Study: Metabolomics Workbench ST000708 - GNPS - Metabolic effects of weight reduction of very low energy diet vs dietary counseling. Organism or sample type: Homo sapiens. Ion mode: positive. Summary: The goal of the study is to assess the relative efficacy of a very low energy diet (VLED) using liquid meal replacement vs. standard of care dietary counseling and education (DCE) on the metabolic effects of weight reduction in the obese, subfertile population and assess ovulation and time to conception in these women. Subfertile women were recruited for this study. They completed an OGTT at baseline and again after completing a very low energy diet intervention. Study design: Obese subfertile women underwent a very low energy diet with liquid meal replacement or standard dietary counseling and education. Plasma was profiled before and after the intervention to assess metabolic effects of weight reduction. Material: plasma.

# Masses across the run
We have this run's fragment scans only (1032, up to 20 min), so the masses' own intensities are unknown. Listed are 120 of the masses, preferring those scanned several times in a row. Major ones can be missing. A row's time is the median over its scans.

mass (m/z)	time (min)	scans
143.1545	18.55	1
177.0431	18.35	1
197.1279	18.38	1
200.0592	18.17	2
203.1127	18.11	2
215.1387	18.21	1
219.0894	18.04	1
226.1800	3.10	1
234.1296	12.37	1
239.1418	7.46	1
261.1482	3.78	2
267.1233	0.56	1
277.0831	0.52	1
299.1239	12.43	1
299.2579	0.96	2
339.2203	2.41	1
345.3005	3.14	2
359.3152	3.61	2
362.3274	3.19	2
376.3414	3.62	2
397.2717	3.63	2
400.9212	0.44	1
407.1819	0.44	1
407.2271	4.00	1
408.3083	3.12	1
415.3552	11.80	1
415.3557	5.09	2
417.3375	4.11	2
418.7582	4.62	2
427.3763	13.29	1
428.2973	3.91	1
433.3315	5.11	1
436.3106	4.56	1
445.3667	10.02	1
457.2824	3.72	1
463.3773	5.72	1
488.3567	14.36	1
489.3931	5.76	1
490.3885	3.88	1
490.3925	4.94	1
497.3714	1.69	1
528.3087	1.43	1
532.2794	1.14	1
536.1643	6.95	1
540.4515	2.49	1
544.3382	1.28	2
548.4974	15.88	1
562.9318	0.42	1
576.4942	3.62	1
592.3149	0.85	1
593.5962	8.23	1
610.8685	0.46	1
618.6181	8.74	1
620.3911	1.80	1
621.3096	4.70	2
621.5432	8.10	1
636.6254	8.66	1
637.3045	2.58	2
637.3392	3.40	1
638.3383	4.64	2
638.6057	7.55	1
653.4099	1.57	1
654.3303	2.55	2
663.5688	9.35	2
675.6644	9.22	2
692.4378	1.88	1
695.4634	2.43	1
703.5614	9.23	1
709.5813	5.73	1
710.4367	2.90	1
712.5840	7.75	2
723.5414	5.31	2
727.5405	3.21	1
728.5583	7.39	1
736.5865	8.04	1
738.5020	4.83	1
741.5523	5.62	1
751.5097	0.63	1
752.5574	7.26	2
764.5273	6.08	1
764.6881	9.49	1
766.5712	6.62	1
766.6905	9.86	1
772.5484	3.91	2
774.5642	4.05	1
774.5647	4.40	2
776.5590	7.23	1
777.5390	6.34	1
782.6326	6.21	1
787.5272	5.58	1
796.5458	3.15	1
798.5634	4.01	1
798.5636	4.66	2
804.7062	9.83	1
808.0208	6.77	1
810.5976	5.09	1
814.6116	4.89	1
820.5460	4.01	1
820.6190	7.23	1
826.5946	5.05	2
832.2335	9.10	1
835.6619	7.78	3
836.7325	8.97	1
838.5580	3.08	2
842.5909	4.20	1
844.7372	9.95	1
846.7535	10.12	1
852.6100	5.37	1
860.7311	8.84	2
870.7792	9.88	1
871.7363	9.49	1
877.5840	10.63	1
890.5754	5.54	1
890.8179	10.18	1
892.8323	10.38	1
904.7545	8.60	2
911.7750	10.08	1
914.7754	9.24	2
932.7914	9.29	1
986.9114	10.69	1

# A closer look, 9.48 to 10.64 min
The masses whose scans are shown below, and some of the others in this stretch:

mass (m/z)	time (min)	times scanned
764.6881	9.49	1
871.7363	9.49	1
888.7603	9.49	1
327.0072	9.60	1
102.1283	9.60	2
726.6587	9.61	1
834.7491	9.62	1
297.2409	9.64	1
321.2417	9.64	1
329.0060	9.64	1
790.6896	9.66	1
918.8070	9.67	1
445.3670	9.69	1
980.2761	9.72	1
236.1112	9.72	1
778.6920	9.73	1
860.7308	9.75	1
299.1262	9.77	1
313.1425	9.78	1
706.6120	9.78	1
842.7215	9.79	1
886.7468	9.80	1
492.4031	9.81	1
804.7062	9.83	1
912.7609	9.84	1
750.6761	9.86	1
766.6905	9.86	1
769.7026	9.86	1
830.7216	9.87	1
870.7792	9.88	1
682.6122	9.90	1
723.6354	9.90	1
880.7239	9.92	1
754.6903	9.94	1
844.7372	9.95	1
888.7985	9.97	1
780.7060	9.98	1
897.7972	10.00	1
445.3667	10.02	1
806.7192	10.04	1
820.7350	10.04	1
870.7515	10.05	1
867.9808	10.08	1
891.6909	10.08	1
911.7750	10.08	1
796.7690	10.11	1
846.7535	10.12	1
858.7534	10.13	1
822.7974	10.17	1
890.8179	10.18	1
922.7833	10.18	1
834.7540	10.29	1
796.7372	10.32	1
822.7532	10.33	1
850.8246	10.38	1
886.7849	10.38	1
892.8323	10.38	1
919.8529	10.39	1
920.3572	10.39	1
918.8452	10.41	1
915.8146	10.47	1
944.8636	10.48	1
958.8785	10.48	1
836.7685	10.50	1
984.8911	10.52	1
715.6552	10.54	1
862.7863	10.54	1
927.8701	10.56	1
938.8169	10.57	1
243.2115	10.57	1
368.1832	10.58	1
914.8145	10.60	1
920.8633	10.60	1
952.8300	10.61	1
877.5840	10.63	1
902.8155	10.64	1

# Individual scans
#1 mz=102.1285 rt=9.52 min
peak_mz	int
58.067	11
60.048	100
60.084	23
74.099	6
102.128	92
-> Best ion formula, uncertain: C6H16N+. Some main peaks are unassigned, so the spectrum may be mixed.

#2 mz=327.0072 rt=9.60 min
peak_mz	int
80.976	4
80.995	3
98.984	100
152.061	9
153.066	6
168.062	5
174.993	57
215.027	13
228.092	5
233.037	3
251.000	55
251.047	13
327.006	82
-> Likely formula C9H18Cl3O4P ([M+H]+, ion C9H19Cl3O4P+).

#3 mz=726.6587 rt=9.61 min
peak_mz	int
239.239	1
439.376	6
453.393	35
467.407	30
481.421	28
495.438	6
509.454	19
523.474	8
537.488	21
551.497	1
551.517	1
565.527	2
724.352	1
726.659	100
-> Lipid: TG 41:0 (C44H84O6, [M+NH4]+).
Peaks:
726.659 C44H88NO6+ (precursor)
537.488 C34H65O4+
523.474 C33H63O4+
509.454 C32H61O4+
495.438 C31H59O4+
467.407 C29H55O4+
453.393 C28H53O4+
439.376 C27H51O4+

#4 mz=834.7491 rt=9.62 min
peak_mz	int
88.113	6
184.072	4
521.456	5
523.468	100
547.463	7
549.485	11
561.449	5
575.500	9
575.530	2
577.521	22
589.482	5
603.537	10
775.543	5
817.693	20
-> Best ion formula, uncertain: C52H100NO6+.
Peaks:
603.537 C39H71O4+
577.521 C37H69O4+
575.500 C37H67O4+
549.485 C35H65O4+
523.468 C33H63O4+
521.456 C33H61O4+

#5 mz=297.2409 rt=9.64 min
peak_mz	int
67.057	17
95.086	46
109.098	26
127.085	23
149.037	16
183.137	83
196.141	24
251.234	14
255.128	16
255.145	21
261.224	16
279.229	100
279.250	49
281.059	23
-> Small ions: 95.086 C7H11+.

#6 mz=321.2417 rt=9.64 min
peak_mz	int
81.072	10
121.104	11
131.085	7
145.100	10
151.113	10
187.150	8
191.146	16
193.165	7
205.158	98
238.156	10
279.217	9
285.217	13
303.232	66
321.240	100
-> Ion formula C20H33O3+; adduct and structure open.
Peaks:
321.240 C20H33O3+ (precursor)
303.232 C20H31O2+ (H2O lost)
238.156 C14H22O3+•
205.158 C14H21O+
151.113 C10H15O+
131.085 C10H11+

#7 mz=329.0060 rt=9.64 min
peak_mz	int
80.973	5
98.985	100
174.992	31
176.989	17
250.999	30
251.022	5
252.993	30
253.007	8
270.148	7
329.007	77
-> Best ion formula, uncertain: C9H19Cl3O4P+. What was isolated is the M+2 isotope of that ion.

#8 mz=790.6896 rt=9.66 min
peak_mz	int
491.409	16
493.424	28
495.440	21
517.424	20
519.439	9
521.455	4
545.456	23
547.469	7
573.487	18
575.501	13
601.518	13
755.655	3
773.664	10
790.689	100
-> triacylglycerol; TG 46:3; C49H88O6; [M+NH4]+. Sum composition; the individual chains are not resolved.
Peaks:
790.689 C49H92NO6+ (precursor)
773.664 C49H89O6+ (NH3 lost)
755.655 C49H87O5+ (H2O + NH3 lost)
601.518 C39H69O4+
575.501 C37H67O4+
573.487 C37H65O4+
547.469 C35H63O4+
545.456 C35H61O4+
521.455 C33H61O4+
519.439 C33H59O4+
517.424 C33H57O4+
495.440 C31H59O4+
493.424 C31H57O4+
491.409 C31H55O4+

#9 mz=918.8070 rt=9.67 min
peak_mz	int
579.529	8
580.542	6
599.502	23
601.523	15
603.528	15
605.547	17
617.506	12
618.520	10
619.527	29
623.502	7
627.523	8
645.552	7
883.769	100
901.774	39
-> Best ion formula, uncertain: C57H108NO7+.
Peaks:
883.769 C57H103O6+ (H2O + NH3 lost)
627.523 C37H71O7+
619.527 C39H71O5+
617.506 C38H67NO5+•
605.547 C39H73O4+

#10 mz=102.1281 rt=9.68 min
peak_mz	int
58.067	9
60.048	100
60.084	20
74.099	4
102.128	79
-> Best ion formula, uncertain: C6H16N+. Some main peaks are unassigned, so the spectrum may be mixed.

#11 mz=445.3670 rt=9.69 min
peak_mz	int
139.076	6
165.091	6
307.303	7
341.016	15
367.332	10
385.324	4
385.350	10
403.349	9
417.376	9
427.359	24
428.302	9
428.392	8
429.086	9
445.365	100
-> Best ion formula, uncertain: C29H49O3+.

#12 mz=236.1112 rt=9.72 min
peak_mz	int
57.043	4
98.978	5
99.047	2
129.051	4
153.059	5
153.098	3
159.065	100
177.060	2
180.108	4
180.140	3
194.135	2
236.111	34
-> Likely triacetin, CC(=O)OCC(COC(C)=O)OC(C)=O or a close isomer (C9H14O6, [M+NH4]+).
Chance of each structure for C9H14O6 [M+NH4]+:
triacetin, CC(=O)OCC(COC(C)=O)OC(C)=O 0.39
other 0.61
Peaks:
236.111 C9H18NO6+ (precursor)
159.065 C7H11O4+ (C2H7NO2 lost)

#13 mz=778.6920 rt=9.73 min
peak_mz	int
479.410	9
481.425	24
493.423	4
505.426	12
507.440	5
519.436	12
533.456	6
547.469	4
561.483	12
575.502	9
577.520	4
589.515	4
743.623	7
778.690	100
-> triacylglycerol; TG 45:2; C48H88O6; [M+NH4]+.
Peaks:
778.690 C48H92NO6+ (precursor)
577.520 C37H69O4+
575.502 C37H67O4+
547.469 C35H63O4+
533.456 C34H61O4+
507.440 C32H59O4+
505.426 C32H57O4+
493.423 C31H57O4+
481.425 C30H57O4+
479.410 C30H55O4+

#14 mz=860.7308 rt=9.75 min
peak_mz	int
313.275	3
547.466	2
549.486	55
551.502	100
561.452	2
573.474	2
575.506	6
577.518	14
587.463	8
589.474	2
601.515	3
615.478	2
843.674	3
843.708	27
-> Likely formula C53H94O7 ([M+NH4]+, ion C53H98NO7+).
Peaks:
843.708 C53H95O7+ (NH3 lost)
587.463 C37H63O5+
577.518 C37H69O4+
575.506 C37H67O4+
551.502 C35H67O4+
549.486 C35H65O4+

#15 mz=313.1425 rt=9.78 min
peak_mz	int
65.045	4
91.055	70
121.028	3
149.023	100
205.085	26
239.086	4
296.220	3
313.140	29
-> Likely Benzyl butyl phthalate, CCCCOC(=O)c1ccccc1C(=O)OCc1ccccc1 or a close isomer (C19H20O4, [M+H]+). Class: Benzene and substituted derivatives.
Chance of each structure for C19H20O4 [M+H]+:
Benzyl butyl phthalate, CCCCOC(=O)c1ccccc1C(=O)OCc1ccccc1 0.45
other 0.55
Peaks:
313.140 C19H21O4+ (precursor)
205.085 C12H13O3+
149.023 C8H5O3+
91.055 C7H7+

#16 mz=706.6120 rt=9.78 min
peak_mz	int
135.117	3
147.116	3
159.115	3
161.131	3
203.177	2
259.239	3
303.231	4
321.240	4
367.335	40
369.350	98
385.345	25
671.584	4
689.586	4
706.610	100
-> Lipid CE 20:4;O (C47H76O3, [M+NH4]+); chains and positions are not fixed.
Peaks:
706.610 C47H80NO3+ (precursor)
689.586 C47H77O3+ (NH3 lost)
385.345 C27H45O+
369.350 C27H45+
367.335 C27H43+
303.231 C20H31O2+

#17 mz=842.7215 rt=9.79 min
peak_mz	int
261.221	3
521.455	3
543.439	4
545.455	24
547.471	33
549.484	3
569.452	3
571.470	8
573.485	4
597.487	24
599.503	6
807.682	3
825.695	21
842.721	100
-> triacylglycerol; TG 50:5; C53H92O6; [M+NH4]+. Only the total of carbons and double bonds is known.
Peaks:
842.721 C53H96NO6+ (precursor)
825.695 C53H93O6+ (NH3 lost)
807.682 C53H91O5+ (H2O + NH3 lost)
599.503 C39H67O4+
597.487 C39H65O4+
573.485 C37H65O4+
571.470 C37H63O4+
549.484 C35H65O4+
547.471 C35H63O4+
545.455 C35H61O4+
543.439 C35H59O4+
521.455 C33H61O4+
261.221 C18H29O+

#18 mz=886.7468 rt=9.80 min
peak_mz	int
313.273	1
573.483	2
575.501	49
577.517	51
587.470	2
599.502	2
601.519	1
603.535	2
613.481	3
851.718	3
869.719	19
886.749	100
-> Best ion formula, uncertain: C55H100NO7+.
Peaks:
886.749 C55H100NO7+ (precursor)
869.719 C55H97O7+ (NH3 lost)
851.718 C55H95O6+ (H2O + NH3 lost)
613.481 C39H65O5+
577.517 C37H69O4+
575.501 C37H67O4+

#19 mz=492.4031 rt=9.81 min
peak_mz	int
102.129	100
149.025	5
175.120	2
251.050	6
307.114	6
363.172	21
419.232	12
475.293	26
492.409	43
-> Best ion formula, uncertain: C30H54NO4+. This spectrum alone may not be enough to confirm it.

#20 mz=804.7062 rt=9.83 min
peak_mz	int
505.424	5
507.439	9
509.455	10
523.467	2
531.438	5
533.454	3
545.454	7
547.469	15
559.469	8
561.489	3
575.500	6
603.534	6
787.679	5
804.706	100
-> [M+NH4]+ of TG 47:3, C50H90O6 (rule-based lipid annotation). Only the total of carbons and double bonds is known.
Peaks:
804.706 C50H94NO6+ (precursor)
787.679 C50H91O6+ (NH3 lost)
603.534 C39H71O4+
575.500 C37H67O4+
561.489 C36H65O4+
559.469 C36H63O4+
547.469 C35H63O4+
545.454 C35H61O4+
533.454 C34H61O4+
531.438 C34H59O4+
509.455 C32H61O4+
507.439 C32H59O4+
505.424 C32H57O4+

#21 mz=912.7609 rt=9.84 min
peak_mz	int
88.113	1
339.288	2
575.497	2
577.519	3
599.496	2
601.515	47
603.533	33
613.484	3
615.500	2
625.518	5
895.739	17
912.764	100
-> Best ion formula, uncertain: C57H102NO7+.
Peaks:
912.764 C57H102NO7+ (precursor)
895.739 C57H99O7+ (NH3 lost)
625.518 C41H69O4+
613.484 C39H65O5+
603.533 C39H71O4+
601.515 C39H69O4+
577.519 C37H69O4+

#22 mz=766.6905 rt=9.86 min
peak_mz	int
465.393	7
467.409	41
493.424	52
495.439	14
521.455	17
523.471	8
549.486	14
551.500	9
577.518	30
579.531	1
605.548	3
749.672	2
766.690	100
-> triacylglycerol; TG 44:1; C47H88O6; [M+NH4]+. Sum composition; the individual chains are not resolved.
Peaks:
766.690 C47H92NO6+ (precursor)
605.548 C39H73O4+
577.518 C37H69O4+
551.500 C35H67O4+
549.486 C35H65O4+
523.471 C33H63O4+
521.455 C33H61O4+
495.439 C31H59O4+
493.424 C31H57O4+
467.409 C29H55O4+
465.393 C29H53O4+

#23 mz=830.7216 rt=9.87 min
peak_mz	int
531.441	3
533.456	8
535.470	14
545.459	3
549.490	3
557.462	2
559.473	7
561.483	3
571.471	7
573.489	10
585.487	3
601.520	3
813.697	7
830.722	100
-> triacylglycerol; TG 49:4; C52H92O6; [M+NH4]+.
Peaks:
830.722 C52H96NO6+ (precursor)
813.697 C52H93O6+ (NH3 lost)
601.520 C39H69O4+
585.487 C38H65O4+
573.489 C37H65O4+
571.471 C37H63O4+
559.473 C36H63O4+
549.490 C35H65O4+
545.459 C35H61O4+
535.470 C34H63O4+
533.456 C34H61O4+
531.441 C34H59O4+

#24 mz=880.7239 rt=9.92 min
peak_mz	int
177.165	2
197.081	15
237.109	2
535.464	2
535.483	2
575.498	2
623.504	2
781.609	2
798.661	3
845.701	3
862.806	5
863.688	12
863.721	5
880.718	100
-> No annotation.

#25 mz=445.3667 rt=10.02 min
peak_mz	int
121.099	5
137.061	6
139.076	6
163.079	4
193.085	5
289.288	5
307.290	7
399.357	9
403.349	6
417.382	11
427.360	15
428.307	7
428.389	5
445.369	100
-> Best ion formula, uncertain: C29H49O3+.

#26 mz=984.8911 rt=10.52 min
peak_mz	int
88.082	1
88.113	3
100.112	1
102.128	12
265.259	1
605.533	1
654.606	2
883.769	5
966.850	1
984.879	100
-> Best ion formula, uncertain: C63H118NO6+.
Peaks:
883.769 C57H103O6+
654.606 C40H80NO5+
102.128 C6H16N+
100.112 C6H14N+

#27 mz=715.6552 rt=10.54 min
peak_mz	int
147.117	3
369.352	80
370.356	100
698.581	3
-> Tentative formulas, best first: C42H87N2O6+, score 0.45.

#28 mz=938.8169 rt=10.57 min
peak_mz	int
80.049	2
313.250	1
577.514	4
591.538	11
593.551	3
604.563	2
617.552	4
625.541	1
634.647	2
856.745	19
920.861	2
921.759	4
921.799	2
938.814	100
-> Ion formula C60H108NO6+; adduct and structure open.

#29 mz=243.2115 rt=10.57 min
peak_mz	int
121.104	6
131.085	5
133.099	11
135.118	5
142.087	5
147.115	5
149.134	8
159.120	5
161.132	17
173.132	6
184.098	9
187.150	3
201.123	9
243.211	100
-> Best ion formula, uncertain: C18H27+.

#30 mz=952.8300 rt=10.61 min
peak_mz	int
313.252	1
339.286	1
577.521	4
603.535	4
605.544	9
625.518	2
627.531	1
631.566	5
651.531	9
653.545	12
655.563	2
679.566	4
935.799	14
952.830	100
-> Ion formula C61H110NO6+; adduct and structure open.

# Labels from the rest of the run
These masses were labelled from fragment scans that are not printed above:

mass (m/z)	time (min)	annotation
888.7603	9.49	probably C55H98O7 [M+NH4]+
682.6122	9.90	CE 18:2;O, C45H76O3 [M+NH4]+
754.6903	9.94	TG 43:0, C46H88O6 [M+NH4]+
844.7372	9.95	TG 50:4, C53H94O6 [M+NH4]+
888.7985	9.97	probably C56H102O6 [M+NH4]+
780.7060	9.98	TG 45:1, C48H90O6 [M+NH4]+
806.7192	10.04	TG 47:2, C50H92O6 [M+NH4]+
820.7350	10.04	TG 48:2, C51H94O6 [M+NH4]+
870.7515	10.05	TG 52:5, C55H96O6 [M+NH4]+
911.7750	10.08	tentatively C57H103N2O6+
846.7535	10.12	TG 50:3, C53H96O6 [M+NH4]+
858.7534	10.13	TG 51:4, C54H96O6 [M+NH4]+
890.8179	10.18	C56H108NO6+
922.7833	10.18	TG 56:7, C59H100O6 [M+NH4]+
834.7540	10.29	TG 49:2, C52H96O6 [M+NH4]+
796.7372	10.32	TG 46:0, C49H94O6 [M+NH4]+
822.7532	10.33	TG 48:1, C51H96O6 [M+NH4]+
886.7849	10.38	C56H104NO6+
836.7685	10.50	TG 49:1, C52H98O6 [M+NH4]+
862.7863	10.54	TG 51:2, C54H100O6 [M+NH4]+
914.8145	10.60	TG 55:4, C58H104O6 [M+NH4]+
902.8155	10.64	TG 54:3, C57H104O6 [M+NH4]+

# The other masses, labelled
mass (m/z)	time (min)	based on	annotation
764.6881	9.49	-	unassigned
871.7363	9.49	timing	probably [M+H]+ of the molecule that gives 888.7603 (C55H98O7)
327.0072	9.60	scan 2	probably C9H18Cl3O4P [M+H]+
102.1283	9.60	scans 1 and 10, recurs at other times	tentatively C6H16N+ (the spectrum may be mixed) (perhaps background, or a peak's tail)
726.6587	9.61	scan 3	TG 41:0, C44H84O6 [M+NH4]+
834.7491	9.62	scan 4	tentatively C52H100NO6+
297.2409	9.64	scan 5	unassigned
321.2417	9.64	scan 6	C20H33O3+
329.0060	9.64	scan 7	perhaps an isotope peak of C9H19Cl3O4P+
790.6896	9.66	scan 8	TG 46:3, C49H88O6 [M+NH4]+
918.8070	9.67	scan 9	tentatively C57H108NO7+
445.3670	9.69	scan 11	tentatively C29H49O3+
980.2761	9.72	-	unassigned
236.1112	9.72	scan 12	likely triacetin or an isomer, C9H14O6 [M+NH4]+
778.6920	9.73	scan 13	TG 45:2, C48H88O6 [M+NH4]+
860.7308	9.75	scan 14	probably C53H94O7 [M+NH4]+
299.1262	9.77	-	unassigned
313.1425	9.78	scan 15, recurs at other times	likely Benzyl butyl phthalate or an isomer, C19H20O4 [M+H]+, usually a lab contaminant (perhaps background, or a peak's tail)
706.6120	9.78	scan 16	CE 20:4;O, C47H76O3 [M+NH4]+
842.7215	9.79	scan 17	TG 50:5, C53H92O6 [M+NH4]+
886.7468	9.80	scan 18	tentatively C55H100NO7+
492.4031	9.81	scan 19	tentatively C30H54NO4+
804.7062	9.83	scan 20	TG 47:3, C50H90O6 [M+NH4]+
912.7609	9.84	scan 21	tentatively C57H102NO7+
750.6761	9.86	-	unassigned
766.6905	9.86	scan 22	TG 44:1, C47H88O6 [M+NH4]+
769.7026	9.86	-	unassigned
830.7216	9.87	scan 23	TG 49:4, C52H92O6 [M+NH4]+
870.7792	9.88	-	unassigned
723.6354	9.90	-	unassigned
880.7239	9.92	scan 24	unassigned
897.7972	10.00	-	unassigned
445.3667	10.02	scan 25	tentatively C29H49O3+
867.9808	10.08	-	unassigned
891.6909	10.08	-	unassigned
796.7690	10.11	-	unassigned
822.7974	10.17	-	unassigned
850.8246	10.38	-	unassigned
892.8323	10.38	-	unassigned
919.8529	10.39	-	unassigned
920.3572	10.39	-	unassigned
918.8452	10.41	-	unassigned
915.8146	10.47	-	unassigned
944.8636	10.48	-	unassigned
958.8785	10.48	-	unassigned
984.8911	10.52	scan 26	tentatively C63H118NO6+
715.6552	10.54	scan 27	unassigned
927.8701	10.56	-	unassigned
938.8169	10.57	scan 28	probably C60H108NO6+
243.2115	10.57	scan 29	tentatively C18H27+
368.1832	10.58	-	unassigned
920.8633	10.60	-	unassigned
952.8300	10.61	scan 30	probably C61H110NO6+
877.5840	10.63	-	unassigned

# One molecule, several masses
- At 9.49 min, 2 masses probably come from one molecule, C55H98O7: 888.7603 [M+NH4]+ and 871.7363 [M+H]+.